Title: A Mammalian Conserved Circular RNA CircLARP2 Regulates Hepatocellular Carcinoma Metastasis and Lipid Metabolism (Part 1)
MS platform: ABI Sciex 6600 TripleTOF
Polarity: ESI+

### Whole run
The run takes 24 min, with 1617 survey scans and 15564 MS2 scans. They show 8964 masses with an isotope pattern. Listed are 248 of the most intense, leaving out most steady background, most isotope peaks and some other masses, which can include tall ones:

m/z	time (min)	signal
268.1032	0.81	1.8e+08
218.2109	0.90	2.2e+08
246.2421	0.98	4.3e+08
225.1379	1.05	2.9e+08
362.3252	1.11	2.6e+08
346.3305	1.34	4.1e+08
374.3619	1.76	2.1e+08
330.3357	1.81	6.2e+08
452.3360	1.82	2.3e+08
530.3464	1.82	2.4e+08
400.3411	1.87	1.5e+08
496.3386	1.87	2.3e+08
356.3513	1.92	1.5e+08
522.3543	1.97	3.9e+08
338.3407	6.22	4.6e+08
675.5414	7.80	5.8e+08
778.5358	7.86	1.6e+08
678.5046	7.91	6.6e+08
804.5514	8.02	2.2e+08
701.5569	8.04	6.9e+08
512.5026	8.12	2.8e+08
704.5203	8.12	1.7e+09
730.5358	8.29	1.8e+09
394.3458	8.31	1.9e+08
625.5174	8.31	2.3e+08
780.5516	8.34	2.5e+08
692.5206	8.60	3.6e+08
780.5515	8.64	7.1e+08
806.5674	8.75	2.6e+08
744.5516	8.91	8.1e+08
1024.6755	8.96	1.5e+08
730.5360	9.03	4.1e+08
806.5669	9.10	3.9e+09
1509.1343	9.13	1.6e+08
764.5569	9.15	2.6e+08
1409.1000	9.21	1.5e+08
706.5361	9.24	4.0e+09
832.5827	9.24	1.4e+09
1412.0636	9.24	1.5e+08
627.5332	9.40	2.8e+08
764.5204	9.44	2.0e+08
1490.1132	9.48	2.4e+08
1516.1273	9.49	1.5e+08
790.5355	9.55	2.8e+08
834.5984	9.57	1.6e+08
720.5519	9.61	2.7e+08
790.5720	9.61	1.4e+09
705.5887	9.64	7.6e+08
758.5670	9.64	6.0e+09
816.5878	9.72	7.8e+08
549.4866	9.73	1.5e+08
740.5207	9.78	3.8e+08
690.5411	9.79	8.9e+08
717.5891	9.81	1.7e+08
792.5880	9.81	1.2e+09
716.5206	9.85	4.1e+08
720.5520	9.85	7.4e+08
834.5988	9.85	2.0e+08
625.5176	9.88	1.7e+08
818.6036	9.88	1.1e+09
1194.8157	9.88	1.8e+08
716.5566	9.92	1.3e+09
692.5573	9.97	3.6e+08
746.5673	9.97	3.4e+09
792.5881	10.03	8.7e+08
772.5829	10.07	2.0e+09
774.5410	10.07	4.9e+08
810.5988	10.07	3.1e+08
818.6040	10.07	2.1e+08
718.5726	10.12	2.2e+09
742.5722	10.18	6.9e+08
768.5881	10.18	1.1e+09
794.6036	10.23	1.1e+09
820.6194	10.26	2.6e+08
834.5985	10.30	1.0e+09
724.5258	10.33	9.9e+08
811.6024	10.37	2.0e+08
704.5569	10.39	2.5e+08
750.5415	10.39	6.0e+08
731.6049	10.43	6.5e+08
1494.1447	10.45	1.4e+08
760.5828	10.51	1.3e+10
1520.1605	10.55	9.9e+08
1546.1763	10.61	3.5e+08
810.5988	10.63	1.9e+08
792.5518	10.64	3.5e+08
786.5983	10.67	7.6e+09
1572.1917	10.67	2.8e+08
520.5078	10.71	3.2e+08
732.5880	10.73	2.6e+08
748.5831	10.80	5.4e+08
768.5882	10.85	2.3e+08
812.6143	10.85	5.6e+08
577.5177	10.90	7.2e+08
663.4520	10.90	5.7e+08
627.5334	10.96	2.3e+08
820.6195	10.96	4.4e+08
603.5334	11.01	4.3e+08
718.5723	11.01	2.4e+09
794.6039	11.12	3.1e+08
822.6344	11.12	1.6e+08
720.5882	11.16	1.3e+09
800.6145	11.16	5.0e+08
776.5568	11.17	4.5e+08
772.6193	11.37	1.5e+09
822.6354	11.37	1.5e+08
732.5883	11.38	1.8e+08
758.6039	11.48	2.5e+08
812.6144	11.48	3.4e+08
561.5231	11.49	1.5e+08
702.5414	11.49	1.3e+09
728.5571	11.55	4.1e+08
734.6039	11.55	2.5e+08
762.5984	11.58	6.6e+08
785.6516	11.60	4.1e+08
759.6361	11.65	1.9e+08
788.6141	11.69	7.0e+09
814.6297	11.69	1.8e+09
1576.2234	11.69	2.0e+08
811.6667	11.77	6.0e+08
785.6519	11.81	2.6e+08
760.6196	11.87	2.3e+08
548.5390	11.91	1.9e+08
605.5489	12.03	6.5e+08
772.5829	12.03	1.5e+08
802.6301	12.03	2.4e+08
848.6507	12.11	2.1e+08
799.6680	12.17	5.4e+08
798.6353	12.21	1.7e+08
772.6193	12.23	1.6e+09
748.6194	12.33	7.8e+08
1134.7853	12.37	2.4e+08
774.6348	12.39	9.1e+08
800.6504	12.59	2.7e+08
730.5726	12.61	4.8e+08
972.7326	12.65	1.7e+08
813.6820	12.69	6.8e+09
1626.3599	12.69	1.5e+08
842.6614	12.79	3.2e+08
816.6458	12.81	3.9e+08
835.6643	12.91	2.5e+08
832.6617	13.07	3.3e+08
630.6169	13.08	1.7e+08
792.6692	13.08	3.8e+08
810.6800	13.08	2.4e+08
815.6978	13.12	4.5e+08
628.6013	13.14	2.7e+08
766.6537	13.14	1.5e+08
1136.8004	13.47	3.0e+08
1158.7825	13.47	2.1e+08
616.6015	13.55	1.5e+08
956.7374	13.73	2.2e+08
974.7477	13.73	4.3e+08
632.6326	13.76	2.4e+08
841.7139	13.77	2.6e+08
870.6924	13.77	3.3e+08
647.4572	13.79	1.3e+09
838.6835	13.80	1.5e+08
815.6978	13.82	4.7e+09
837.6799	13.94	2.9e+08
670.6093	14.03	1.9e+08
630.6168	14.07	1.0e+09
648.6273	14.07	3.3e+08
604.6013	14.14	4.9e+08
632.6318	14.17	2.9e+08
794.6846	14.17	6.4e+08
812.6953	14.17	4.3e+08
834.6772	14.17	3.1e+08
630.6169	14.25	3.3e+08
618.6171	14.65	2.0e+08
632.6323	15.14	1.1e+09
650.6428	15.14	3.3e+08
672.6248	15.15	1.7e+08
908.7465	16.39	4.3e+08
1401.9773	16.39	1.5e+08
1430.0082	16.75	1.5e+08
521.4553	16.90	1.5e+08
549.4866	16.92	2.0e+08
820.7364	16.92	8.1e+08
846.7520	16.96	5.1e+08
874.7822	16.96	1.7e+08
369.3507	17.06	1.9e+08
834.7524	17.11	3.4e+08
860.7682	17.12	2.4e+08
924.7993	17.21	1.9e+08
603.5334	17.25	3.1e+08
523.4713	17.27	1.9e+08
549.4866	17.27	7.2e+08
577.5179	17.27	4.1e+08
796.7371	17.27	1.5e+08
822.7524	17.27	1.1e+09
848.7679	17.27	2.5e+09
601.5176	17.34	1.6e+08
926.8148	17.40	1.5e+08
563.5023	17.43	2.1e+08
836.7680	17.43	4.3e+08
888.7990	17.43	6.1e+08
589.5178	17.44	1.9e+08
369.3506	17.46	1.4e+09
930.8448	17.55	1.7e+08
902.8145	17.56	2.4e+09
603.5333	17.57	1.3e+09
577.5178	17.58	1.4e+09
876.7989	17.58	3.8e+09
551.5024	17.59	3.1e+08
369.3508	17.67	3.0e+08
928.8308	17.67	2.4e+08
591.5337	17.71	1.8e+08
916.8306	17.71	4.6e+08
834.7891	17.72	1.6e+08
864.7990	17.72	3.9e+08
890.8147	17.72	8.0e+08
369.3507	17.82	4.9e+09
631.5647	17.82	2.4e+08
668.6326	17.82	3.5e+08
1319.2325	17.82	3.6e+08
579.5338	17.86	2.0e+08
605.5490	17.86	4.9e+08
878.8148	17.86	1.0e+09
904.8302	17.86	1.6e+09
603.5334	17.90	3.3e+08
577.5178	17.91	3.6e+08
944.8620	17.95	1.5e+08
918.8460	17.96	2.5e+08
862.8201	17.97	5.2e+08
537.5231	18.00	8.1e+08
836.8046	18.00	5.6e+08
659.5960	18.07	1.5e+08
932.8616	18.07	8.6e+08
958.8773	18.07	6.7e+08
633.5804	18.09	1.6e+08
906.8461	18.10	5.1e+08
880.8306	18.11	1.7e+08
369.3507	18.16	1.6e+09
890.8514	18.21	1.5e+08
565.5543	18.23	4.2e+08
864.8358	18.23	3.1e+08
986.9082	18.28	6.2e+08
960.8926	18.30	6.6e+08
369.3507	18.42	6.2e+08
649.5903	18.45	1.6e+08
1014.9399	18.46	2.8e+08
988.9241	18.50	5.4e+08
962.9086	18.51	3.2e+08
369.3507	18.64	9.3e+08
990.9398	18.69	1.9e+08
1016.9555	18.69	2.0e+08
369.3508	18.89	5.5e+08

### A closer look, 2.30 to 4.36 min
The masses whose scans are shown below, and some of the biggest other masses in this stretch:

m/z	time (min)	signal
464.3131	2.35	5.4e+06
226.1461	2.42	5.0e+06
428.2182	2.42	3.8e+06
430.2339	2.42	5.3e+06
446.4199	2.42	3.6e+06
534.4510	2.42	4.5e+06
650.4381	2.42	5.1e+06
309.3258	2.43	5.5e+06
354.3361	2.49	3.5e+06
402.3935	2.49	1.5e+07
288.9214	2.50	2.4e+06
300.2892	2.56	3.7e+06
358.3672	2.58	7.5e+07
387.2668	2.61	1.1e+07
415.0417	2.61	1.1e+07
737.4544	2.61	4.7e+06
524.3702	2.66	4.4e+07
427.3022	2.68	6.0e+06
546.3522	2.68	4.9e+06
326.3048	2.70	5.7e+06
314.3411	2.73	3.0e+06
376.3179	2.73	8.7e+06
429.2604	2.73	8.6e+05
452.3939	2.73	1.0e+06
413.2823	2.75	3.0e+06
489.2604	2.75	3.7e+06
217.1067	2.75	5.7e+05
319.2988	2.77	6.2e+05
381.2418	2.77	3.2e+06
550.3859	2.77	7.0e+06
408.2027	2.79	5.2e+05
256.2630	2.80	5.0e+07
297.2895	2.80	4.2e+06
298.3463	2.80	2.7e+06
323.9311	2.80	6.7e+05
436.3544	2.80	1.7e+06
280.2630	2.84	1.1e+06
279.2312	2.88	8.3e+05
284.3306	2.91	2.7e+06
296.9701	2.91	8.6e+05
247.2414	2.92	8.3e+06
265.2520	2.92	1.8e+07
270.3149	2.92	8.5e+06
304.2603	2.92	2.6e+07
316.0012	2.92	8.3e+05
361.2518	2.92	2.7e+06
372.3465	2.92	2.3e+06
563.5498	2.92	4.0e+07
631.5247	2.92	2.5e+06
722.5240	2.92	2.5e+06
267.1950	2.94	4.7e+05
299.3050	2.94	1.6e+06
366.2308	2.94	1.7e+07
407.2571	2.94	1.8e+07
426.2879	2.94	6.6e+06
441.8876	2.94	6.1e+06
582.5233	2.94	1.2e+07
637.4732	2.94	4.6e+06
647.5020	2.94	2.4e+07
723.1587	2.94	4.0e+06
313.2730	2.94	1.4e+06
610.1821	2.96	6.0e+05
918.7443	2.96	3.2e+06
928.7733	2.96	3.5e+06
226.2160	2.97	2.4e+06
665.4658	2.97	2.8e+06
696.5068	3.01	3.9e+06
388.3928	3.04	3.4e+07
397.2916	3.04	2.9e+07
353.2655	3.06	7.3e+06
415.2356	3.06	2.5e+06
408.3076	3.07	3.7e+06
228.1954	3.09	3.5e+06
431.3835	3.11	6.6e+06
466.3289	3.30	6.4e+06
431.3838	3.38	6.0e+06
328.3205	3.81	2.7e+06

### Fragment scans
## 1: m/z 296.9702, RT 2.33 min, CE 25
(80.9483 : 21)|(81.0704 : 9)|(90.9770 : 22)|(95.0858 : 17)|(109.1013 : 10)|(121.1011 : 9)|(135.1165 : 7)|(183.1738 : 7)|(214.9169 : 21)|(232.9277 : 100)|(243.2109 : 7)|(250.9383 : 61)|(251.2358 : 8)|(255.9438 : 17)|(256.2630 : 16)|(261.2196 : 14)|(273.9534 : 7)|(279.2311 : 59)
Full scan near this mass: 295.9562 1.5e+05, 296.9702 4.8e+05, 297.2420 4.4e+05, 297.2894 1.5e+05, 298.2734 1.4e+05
By mass alone: 95.0858 C7H11+, 81.0704 C6H9+. No confident formula. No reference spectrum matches. The spectrum may be mixed.

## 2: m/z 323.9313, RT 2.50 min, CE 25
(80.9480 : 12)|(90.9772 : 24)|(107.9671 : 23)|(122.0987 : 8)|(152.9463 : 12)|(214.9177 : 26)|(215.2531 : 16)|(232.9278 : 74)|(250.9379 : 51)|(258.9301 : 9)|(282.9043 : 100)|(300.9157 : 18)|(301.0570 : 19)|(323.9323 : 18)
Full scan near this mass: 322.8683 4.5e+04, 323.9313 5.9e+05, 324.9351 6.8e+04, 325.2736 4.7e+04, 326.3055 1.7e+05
Reads as inorganic or metal-containing ion.

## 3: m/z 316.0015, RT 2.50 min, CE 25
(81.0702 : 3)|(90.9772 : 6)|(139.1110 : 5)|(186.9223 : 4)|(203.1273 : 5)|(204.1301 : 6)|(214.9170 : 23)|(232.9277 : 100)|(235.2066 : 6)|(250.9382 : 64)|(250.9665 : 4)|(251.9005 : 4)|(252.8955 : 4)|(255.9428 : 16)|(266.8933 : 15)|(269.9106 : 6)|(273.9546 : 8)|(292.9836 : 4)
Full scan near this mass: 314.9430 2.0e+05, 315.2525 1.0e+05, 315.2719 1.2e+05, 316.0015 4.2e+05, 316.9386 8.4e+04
Reads as inorganic or metal-containing ion.

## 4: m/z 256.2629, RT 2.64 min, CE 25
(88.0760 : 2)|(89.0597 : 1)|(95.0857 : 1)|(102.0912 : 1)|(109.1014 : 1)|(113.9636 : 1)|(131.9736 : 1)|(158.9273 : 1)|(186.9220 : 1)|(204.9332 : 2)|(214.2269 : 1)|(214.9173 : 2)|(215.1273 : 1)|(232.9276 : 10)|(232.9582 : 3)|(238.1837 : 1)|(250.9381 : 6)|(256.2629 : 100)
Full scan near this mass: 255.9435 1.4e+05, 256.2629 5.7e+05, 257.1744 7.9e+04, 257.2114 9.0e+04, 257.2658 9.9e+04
Ion formula C16H34NO+; adduct and structure open. This scan alone may not settle the call.

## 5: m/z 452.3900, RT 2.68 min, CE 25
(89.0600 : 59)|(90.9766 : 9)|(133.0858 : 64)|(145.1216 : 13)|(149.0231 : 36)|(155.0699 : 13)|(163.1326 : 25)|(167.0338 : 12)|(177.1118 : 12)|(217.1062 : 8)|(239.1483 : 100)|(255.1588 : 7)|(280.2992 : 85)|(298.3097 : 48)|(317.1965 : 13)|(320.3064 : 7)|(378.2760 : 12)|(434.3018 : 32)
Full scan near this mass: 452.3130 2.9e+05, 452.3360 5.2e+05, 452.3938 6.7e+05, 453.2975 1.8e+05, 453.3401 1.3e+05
By mass alone: 163.1326 C8H19O3+, 149.0231 C8H5O3+, 133.0858 C6H13O3+, 89.0600 C4H9O2+. Commonly read as 149.0231 (phthalate), 133.0858 (polyethylene glycol unit), 89.0600 (polyethylene glycol unit), though other structures fit. No confident formula. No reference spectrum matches. The spectrum may be mixed.

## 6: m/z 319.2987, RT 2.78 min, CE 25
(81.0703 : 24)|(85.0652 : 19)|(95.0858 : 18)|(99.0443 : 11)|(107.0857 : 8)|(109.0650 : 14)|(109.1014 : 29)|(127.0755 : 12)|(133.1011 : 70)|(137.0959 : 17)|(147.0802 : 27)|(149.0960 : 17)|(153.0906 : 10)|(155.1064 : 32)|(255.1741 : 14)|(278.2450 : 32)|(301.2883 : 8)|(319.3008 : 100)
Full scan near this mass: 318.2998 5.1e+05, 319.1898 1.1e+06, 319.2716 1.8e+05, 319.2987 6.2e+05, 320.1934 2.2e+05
Best ion formula, uncertain: C22H39O+. This ion alone may not settle the call. The spectrum may be mixed.
Annotated peaks: 81.0703: C6H9+; 85.0652: C5H9O+; 95.0858: C7H11+; 107.0857: C8H11+; 109.0650: C7H9O+; 109.1014: C8H13+; 133.1011: C10H13+; 137.0959: C9H13O+; 149.0960: C10H13O+; 301.2883: C22H37+ (H2O lost); 319.3008: C22H39O+ (precursor)

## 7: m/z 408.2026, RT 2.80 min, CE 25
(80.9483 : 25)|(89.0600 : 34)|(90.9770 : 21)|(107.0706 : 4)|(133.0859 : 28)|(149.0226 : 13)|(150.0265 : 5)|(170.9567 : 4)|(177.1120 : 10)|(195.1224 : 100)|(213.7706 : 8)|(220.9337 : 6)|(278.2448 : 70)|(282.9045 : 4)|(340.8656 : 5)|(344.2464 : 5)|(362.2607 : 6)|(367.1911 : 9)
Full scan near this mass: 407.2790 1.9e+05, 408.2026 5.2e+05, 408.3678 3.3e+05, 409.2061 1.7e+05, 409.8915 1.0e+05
By mass alone: 133.0859 C6H13O3+, 89.0600 C4H9O2+. Commonly read as 133.0859 (polyethylene glycol unit), 89.0600 (polyethylene glycol unit), though other structures fit. No confident formula. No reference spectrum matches.

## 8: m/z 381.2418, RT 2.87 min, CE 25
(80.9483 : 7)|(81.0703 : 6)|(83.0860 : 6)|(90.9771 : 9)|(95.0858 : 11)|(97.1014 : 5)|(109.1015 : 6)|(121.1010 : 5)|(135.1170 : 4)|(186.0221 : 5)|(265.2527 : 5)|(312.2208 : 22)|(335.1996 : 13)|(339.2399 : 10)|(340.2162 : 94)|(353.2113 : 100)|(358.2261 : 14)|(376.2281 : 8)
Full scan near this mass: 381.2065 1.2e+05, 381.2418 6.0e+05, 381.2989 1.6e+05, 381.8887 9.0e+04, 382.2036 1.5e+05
Best ion formula, uncertain: C25H33O3+. This spectrum alone may not be enough to confirm it.

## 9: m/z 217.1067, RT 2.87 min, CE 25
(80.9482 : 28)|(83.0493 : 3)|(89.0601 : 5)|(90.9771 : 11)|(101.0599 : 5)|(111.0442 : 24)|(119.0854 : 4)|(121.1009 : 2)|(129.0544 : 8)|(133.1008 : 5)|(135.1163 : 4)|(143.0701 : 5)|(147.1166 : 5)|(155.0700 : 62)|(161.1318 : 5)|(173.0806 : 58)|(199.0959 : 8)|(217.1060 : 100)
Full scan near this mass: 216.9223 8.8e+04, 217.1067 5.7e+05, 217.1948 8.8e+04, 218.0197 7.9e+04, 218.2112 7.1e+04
Ion C10H17O5+, likely [M+H]+ of C10H16O5; structure open.
Annotated peaks: 83.0493: C5H7O+; 89.0601: C4H9O2+; 101.0599: C5H9O2+; 111.0442: C6H7O2+; 119.0854: C9H11+; 121.1009: C9H13+ (CH4O5 lost); 129.0544: C6H9O3+ (C4H8O2 lost); 143.0701: C7H11O3+ (C3H6O2 lost); 155.0700: C8H11O3+ (C2H6O2 lost); 173.0806: C8H13O4+ (C2H4O lost); 199.0959: C10H15O4+ (H2O lost); 217.1060: C10H17O5+ (precursor)
Chance of each structure: Lactone G (AA-DEG), O=C1CCCCC(=O)OCCOCCO1 as [M+H]+: 0.29; bis(2-hydroxyethyl) hexanedioate, O=C(CCCCC(=O)OCCO)OCCO as [M+H-H2O]+: 0.05; not listed: 0.66

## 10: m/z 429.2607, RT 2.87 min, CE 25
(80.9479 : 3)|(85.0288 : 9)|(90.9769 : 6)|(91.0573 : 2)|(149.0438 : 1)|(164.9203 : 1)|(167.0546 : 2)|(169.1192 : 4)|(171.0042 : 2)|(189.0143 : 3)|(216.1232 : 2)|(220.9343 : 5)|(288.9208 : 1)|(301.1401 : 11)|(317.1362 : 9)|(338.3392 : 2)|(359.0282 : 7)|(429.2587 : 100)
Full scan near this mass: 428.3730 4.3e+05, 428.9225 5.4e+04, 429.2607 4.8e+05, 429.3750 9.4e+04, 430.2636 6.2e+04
By mass alone: 85.0288 C4H5O2+. No confident formula. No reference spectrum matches.

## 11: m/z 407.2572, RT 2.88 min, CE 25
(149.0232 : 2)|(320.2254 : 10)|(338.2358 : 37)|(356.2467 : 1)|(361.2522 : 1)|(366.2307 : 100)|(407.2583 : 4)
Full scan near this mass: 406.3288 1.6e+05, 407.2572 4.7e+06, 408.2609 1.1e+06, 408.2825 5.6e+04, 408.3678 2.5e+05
Ranked ion formulas (unconfirmed): C19H39N2O5S+, score 0.09. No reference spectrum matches.

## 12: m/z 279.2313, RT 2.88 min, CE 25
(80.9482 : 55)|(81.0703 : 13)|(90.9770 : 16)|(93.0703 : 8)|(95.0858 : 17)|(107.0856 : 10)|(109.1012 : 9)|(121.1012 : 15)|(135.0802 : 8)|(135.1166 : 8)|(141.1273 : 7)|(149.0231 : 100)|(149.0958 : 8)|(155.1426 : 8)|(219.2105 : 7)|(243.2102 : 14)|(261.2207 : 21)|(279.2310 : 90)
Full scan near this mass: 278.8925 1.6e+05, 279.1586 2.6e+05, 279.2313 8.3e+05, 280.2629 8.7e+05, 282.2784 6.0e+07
Ion formula C18H31O2+; adduct and structure open.

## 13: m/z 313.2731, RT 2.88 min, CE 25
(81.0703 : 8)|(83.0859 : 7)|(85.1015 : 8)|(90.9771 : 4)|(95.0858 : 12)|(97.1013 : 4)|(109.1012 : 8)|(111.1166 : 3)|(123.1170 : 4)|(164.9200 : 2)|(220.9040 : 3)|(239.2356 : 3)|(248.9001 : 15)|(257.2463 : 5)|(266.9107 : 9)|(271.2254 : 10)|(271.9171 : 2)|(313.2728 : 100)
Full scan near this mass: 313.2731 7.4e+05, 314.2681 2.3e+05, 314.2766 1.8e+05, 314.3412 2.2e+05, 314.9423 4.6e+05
Ion formula C19H37O3+; adduct and structure open. This scan alone may not settle the call.

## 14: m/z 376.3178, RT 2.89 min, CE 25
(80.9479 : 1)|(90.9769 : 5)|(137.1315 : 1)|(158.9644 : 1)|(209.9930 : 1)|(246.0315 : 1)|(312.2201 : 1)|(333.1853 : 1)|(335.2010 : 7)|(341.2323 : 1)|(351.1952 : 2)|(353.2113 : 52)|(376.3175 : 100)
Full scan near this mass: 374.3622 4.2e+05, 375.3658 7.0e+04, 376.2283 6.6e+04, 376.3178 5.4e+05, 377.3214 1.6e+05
Ion formula C22H43NNaO2+; adduct and structure open. This ion alone may not settle the call.

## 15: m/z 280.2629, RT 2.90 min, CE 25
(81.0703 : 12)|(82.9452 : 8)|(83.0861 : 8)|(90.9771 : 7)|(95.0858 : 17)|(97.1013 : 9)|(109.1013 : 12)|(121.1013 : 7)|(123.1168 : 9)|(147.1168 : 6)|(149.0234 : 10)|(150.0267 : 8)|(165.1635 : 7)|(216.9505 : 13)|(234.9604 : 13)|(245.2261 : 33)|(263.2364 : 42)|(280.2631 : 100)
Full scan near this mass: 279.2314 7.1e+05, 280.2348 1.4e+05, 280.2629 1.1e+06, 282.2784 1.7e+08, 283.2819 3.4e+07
Probably FA 18:2 amide, C18H33NO, as [M+H]+.
Annotated peaks: 81.0703: C6H9+; 83.0861: C6H11+; 95.0858: C7H11+; 97.1013: C7H13+; 109.1013: C8H13+; 121.1013: C9H13+; 123.1168: C9H15+; 147.1168: C11H15+; 165.1635: C12H21+; 245.2261: C18H29+ (H2O + NH3 lost); 263.2364: C18H31O+ (NH3 lost); 280.2631: C18H34NO+ (precursor)

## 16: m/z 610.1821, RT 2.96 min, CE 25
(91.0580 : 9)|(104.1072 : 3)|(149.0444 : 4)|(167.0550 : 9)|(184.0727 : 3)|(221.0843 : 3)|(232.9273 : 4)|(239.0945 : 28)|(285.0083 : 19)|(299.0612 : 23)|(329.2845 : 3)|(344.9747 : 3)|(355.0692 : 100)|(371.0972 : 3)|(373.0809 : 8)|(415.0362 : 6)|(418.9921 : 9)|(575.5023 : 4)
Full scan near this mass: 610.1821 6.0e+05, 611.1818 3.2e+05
Reads as siloxane background ion.

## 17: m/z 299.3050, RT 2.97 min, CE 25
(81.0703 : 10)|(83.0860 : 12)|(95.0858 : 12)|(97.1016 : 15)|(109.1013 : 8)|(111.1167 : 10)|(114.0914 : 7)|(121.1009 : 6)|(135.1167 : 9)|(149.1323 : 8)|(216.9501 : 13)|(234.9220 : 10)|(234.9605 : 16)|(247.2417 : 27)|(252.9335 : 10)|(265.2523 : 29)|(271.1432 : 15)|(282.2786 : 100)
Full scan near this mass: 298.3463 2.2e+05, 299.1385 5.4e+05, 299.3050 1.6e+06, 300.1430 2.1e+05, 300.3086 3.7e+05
Ion formula C18H39N2O+; adduct and structure open.
Annotated peaks: 81.0703: C6H9+; 83.0860: C6H11+; 95.0858: C7H11+; 97.1016: C7H13+; 109.1013: C8H13+; 111.1167: C8H15+; 114.0914: C6H12NO+; 121.1009: C9H13+; 135.1167: C10H15+; 149.1323: C11H17+; 282.2786: C18H36NO+ (NH3 lost)

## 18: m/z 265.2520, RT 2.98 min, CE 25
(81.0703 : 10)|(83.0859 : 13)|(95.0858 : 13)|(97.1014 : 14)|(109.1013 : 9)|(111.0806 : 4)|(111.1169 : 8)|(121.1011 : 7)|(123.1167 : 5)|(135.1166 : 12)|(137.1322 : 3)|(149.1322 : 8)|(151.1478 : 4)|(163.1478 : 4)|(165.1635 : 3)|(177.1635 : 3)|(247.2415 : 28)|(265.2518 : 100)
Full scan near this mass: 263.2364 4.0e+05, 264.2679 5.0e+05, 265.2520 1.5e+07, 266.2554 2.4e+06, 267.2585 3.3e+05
Elutes with scan 17, and the two masses fit one molecule, C18H35NO, as [M+NH4]+ there and [M+H-NH3]+ here. The ion is then C18H33O+.
Annotated peaks: 81.0703: C6H9+; 83.0859: C6H11+; 95.0858: C7H11+; 97.1014: C7H13+; 109.1013: C8H13+; 111.0806: C7H11O+; 111.1169: C8H15+; 121.1011: C9H13+; 123.1167: C9H15+; 135.1166: C10H15+; 137.1322: C10H17+; 149.1322: C11H17+; 151.1478: C11H19+; 163.1478: C12H19+; 165.1635: C12H21+; 177.1635: C13H21+ (C5H12O lost); 247.2415: C18H31+ (H2O lost); 265.2518: C18H33O+ (precursor)

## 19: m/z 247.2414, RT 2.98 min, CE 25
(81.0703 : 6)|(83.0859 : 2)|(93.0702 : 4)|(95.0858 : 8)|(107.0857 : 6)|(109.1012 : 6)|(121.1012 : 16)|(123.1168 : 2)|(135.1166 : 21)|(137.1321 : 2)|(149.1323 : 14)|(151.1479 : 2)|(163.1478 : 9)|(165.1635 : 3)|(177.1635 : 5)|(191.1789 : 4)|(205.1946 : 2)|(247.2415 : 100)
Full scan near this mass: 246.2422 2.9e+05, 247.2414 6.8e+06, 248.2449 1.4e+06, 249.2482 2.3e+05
Ion formula C18H31+; adduct and structure open. May be an in-source fragment.
Annotated peaks: 81.0703: C6H9+; 83.0859: C6H11+; 93.0702: C7H9+; 95.0858: C7H11+; 107.0857: C8H11+; 109.1012: C8H13+; 121.1012: C9H13+; 123.1168: C9H15+; 135.1166: C10H15+; 137.1321: C10H17+; 149.1323: C11H17+ (C7H14 lost); 151.1479: C11H19+ (C7H12 lost); 163.1478: C12H19+ (C6H12 lost); 165.1635: C12H21+ (C6H10 lost); 177.1635: C13H21+ (C5H10 lost); 191.1789: C14H23+ (C4H8 lost); 205.1946: C15H25+ (C3H6 lost); 247.2415: C18H31+ (precursor)

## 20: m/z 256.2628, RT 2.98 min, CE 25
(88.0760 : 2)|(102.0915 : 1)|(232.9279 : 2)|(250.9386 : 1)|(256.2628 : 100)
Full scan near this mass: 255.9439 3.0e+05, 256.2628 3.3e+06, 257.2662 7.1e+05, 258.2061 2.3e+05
Ion C16H34NO+, likely [M+H]+ of C16H33NO; structure open.

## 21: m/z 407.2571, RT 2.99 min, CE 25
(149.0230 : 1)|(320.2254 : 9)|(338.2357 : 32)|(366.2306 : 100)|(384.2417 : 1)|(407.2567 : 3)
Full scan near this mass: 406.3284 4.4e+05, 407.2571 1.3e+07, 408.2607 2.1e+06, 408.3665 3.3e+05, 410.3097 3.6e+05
Ranked ion formulas (unconfirmed): C19H39N2O5S+, score 0.10. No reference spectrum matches.

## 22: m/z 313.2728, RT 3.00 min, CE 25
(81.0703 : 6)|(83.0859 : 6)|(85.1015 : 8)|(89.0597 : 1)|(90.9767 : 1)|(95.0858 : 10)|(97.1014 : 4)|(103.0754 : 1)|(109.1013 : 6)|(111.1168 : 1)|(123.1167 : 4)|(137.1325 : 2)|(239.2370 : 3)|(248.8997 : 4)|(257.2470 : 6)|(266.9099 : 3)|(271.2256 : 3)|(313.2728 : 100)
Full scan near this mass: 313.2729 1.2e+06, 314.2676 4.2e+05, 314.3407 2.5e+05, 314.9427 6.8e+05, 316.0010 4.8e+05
Ion formula C19H37O3+; adduct and structure open. Class: Glycerolipids.
Annotated peaks: 81.0703: C6H9+; 83.0859: C6H11+; 85.1015: C6H13+; 95.0858: C7H11+; 97.1014: C7H13+; 103.0754: C5H11O2+; 109.1013: C8H13+; 111.1168: C8H15+; 123.1167: C9H15+; 137.1325: C10H17+; 239.2370: C16H31O+ (C3H6O2 lost); 257.2470: C16H33O2+ (C3H4O lost); 313.2728: C19H37O3+ (precursor)

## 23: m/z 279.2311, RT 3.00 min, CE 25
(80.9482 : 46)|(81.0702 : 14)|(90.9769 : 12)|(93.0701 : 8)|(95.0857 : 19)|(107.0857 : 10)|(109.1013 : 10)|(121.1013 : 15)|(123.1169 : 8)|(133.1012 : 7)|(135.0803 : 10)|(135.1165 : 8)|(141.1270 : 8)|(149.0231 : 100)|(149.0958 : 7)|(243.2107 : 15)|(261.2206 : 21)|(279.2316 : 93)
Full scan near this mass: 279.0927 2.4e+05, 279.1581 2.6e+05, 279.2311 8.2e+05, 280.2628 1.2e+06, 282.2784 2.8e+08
Ion formula C18H31O2+; adduct and structure open.

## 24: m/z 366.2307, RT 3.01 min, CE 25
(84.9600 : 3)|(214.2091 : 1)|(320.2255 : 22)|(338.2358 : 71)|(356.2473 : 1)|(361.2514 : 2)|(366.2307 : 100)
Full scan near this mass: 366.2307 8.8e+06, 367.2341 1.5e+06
Precursor loses CO to 338.2358, CH2O2 to 320.2255. Ranked ion formulas (unconfirmed): C17H36NO5S+, score 0.16. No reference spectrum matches.

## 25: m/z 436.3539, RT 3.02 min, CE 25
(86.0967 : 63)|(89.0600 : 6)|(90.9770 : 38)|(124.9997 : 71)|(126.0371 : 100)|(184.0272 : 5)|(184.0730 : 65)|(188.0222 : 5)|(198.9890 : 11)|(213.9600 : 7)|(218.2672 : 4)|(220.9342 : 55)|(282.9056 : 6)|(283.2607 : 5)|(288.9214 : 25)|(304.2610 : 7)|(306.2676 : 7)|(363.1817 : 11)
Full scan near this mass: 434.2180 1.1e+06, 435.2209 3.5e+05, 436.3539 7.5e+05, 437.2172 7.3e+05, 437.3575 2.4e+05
By mass alone: 89.0600 C4H9O2+, 86.0967 C5H12N+. No confident formula. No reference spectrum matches.

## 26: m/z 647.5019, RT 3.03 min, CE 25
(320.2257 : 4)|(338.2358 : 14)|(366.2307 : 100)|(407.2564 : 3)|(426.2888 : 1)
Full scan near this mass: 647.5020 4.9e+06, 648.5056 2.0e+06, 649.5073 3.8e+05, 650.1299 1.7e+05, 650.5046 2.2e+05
Ranked ion formulas (unconfirmed): C35H71N2O6S+, score 0.11. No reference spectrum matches.

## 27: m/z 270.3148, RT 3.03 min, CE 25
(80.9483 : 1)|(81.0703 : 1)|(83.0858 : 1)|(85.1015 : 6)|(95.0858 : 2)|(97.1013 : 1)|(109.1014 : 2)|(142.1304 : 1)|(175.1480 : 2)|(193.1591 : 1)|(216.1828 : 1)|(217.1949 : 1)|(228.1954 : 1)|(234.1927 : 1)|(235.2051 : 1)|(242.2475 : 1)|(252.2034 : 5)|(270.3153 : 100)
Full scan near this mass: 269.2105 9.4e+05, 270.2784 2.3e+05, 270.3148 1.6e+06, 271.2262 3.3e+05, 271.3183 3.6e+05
Ion formula C18H40N+; adduct and structure open.

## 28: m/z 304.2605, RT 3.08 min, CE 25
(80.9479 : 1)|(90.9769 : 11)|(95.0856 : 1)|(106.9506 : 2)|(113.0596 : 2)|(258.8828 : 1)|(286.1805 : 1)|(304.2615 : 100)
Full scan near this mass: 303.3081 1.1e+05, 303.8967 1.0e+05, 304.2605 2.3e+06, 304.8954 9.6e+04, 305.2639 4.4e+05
Comes out with scan 17, and the two masses fit one molecule, C18H35NO, as [M+NH4]+ there and [M+Na]+ here. That would make the ion C18H35NNaO+.

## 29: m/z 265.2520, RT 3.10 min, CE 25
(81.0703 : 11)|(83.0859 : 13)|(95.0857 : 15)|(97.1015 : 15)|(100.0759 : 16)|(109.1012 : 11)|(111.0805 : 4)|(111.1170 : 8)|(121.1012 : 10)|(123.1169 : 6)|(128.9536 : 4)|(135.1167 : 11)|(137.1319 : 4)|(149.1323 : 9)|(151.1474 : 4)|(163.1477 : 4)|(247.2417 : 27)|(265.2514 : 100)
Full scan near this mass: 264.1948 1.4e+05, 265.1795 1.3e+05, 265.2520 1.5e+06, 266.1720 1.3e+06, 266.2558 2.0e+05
Elutes with scan 17, and together they fit one molecule, C18H35NO, as [M+NH4]+ there and [M+H-NH3]+ here. The ion is then C18H33O+.
Annotated peaks: 81.0703: C6H9+; 83.0859: C6H11+; 95.0857: C7H11+; 97.1015: C7H13+; 109.1012: C8H13+; 111.0805: C7H11O+; 111.1170: C8H15+; 121.1012: C9H13+; 123.1169: C9H15+; 135.1167: C10H15+; 137.1319: C10H17+; 149.1323: C11H17+; 151.1474: C11H19+; 163.1477: C12H19+; 247.2417: C18H31+ (H2O lost); 265.2514: C18H33O+ (precursor)

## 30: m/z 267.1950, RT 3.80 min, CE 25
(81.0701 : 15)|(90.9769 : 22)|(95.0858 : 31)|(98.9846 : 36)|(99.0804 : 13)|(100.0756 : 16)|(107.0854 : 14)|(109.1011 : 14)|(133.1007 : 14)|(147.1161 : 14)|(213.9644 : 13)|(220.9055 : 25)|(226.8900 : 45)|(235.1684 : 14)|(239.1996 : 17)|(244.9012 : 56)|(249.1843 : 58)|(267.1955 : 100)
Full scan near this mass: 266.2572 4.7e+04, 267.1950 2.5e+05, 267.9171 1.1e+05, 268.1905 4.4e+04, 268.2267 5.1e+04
Ion formula C16H27O3+; adduct and structure open.
Annotated peaks: 81.0701: C6H9+; 95.0858: C7H11+; 99.0804: C6H11O+; 107.0854: C8H11+; 109.1011: C8H13+; 133.1007: C10H13+; 147.1161: C11H15+; 249.1843: C16H25O2+ (H2O lost); 267.1955: C16H27O3+ (precursor)

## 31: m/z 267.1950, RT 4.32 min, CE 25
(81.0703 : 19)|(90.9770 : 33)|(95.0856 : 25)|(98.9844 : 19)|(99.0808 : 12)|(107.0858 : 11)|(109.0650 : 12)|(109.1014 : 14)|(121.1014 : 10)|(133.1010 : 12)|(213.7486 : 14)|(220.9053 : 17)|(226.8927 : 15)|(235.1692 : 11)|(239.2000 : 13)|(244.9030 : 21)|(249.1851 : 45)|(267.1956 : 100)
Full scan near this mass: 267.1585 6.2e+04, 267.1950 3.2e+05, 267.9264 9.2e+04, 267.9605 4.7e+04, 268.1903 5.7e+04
Ion formula C16H27O3+; adduct and structure open.
Annotated peaks: 81.0703: C6H9+; 95.0856: C7H11+; 99.0808: C6H11O+; 107.0858: C8H11+; 109.0650: C7H9O+; 109.1014: C8H13+; 121.1014: C9H13+; 133.1010: C10H13+; 235.1692: C15H23O2+ (CH4O lost); 239.2000: C15H27O2+ (CO lost); 249.1851: C16H25O2+ (H2O lost); 267.1956: C16H27O3+ (precursor)

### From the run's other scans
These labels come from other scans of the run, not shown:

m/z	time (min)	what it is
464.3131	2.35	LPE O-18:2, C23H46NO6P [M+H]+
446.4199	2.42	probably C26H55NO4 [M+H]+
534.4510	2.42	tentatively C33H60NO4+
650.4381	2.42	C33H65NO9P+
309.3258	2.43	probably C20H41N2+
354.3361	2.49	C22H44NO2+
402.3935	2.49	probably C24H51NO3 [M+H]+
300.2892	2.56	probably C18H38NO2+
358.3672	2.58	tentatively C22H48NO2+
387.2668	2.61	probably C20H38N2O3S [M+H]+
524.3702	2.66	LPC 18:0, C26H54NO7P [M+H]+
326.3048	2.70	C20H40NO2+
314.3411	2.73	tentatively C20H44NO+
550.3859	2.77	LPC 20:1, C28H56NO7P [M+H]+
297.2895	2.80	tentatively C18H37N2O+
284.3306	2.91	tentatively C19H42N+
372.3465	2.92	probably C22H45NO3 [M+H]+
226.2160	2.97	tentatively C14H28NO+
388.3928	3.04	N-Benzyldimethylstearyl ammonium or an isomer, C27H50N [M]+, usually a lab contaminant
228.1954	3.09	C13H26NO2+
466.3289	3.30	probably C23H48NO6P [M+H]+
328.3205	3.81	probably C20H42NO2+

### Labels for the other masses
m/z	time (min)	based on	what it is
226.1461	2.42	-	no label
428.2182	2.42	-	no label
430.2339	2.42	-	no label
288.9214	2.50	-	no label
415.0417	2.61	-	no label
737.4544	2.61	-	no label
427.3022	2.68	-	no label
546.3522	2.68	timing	probably [M+Na]+ of the molecule that gives 524.3702 (LPC 18:0)
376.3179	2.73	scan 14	probably C22H43NNaO2+
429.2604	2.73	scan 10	no label
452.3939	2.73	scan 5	no label
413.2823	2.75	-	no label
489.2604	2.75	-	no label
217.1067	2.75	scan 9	probably C10H16O5 [M+H]+
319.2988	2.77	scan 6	tentatively C22H39O+ (the spectrum may be mixed)
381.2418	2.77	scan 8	tentatively C25H33O3+
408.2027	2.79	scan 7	no label
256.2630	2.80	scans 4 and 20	probably C16H33NO [M+H]+
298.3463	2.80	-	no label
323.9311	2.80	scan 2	probably an inorganic or metal-containing ion
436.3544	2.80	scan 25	no label
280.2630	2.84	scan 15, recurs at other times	likely FA 18:2 amide, C18H33NO [M+H]+ (perhaps background, or a peak's tail)
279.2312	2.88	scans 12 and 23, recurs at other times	probably C18H31O2+ (perhaps background, or a peak's tail)
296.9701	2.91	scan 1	no label
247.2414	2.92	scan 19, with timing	C18H31+, probably an in-source fragment of the molecule that gives 265.2520 (C18H33O+)
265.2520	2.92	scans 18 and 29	C18H33O+
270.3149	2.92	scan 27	probably C18H40N+
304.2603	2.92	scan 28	probably C18H35NNaO+, which with 299.3050 and 563.5498 fits [M+Na]+ of C18H35NO
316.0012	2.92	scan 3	probably an inorganic or metal-containing ion
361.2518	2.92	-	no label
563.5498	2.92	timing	probably [2M+H]+ of the molecule that gives 304.2603 (C18H35NO)
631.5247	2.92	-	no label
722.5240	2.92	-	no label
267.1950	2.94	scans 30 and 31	C16H27O3+
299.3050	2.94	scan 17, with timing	probably [M+NH4]+ of the molecule that gives 304.2603 (C18H35NO)
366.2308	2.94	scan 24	no label
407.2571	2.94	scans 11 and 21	no label
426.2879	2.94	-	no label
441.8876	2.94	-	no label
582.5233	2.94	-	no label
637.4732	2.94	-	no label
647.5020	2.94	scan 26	no label
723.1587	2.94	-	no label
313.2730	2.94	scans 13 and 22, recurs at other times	probably C19H37O3+ (perhaps background, or a peak's tail)
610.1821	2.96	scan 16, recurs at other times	probably a siloxane background ion (perhaps background, or a peak's tail)
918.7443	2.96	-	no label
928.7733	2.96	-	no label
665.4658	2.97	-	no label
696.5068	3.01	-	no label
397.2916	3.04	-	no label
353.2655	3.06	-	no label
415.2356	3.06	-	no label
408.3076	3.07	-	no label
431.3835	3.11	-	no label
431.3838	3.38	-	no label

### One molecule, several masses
- At 2.66 min, 2 masses probably come from one molecule, LPC 18:0 (C26H54NO7P): 524.3702 [M+H]+ and 546.3522 [M+Na]+.
- At 2.92 min, 3 masses probably come from one molecule, C18H35NO: 304.2603 [M+Na]+, 299.3050 [M+NH4]+ and 563.5498 [2M+H]+.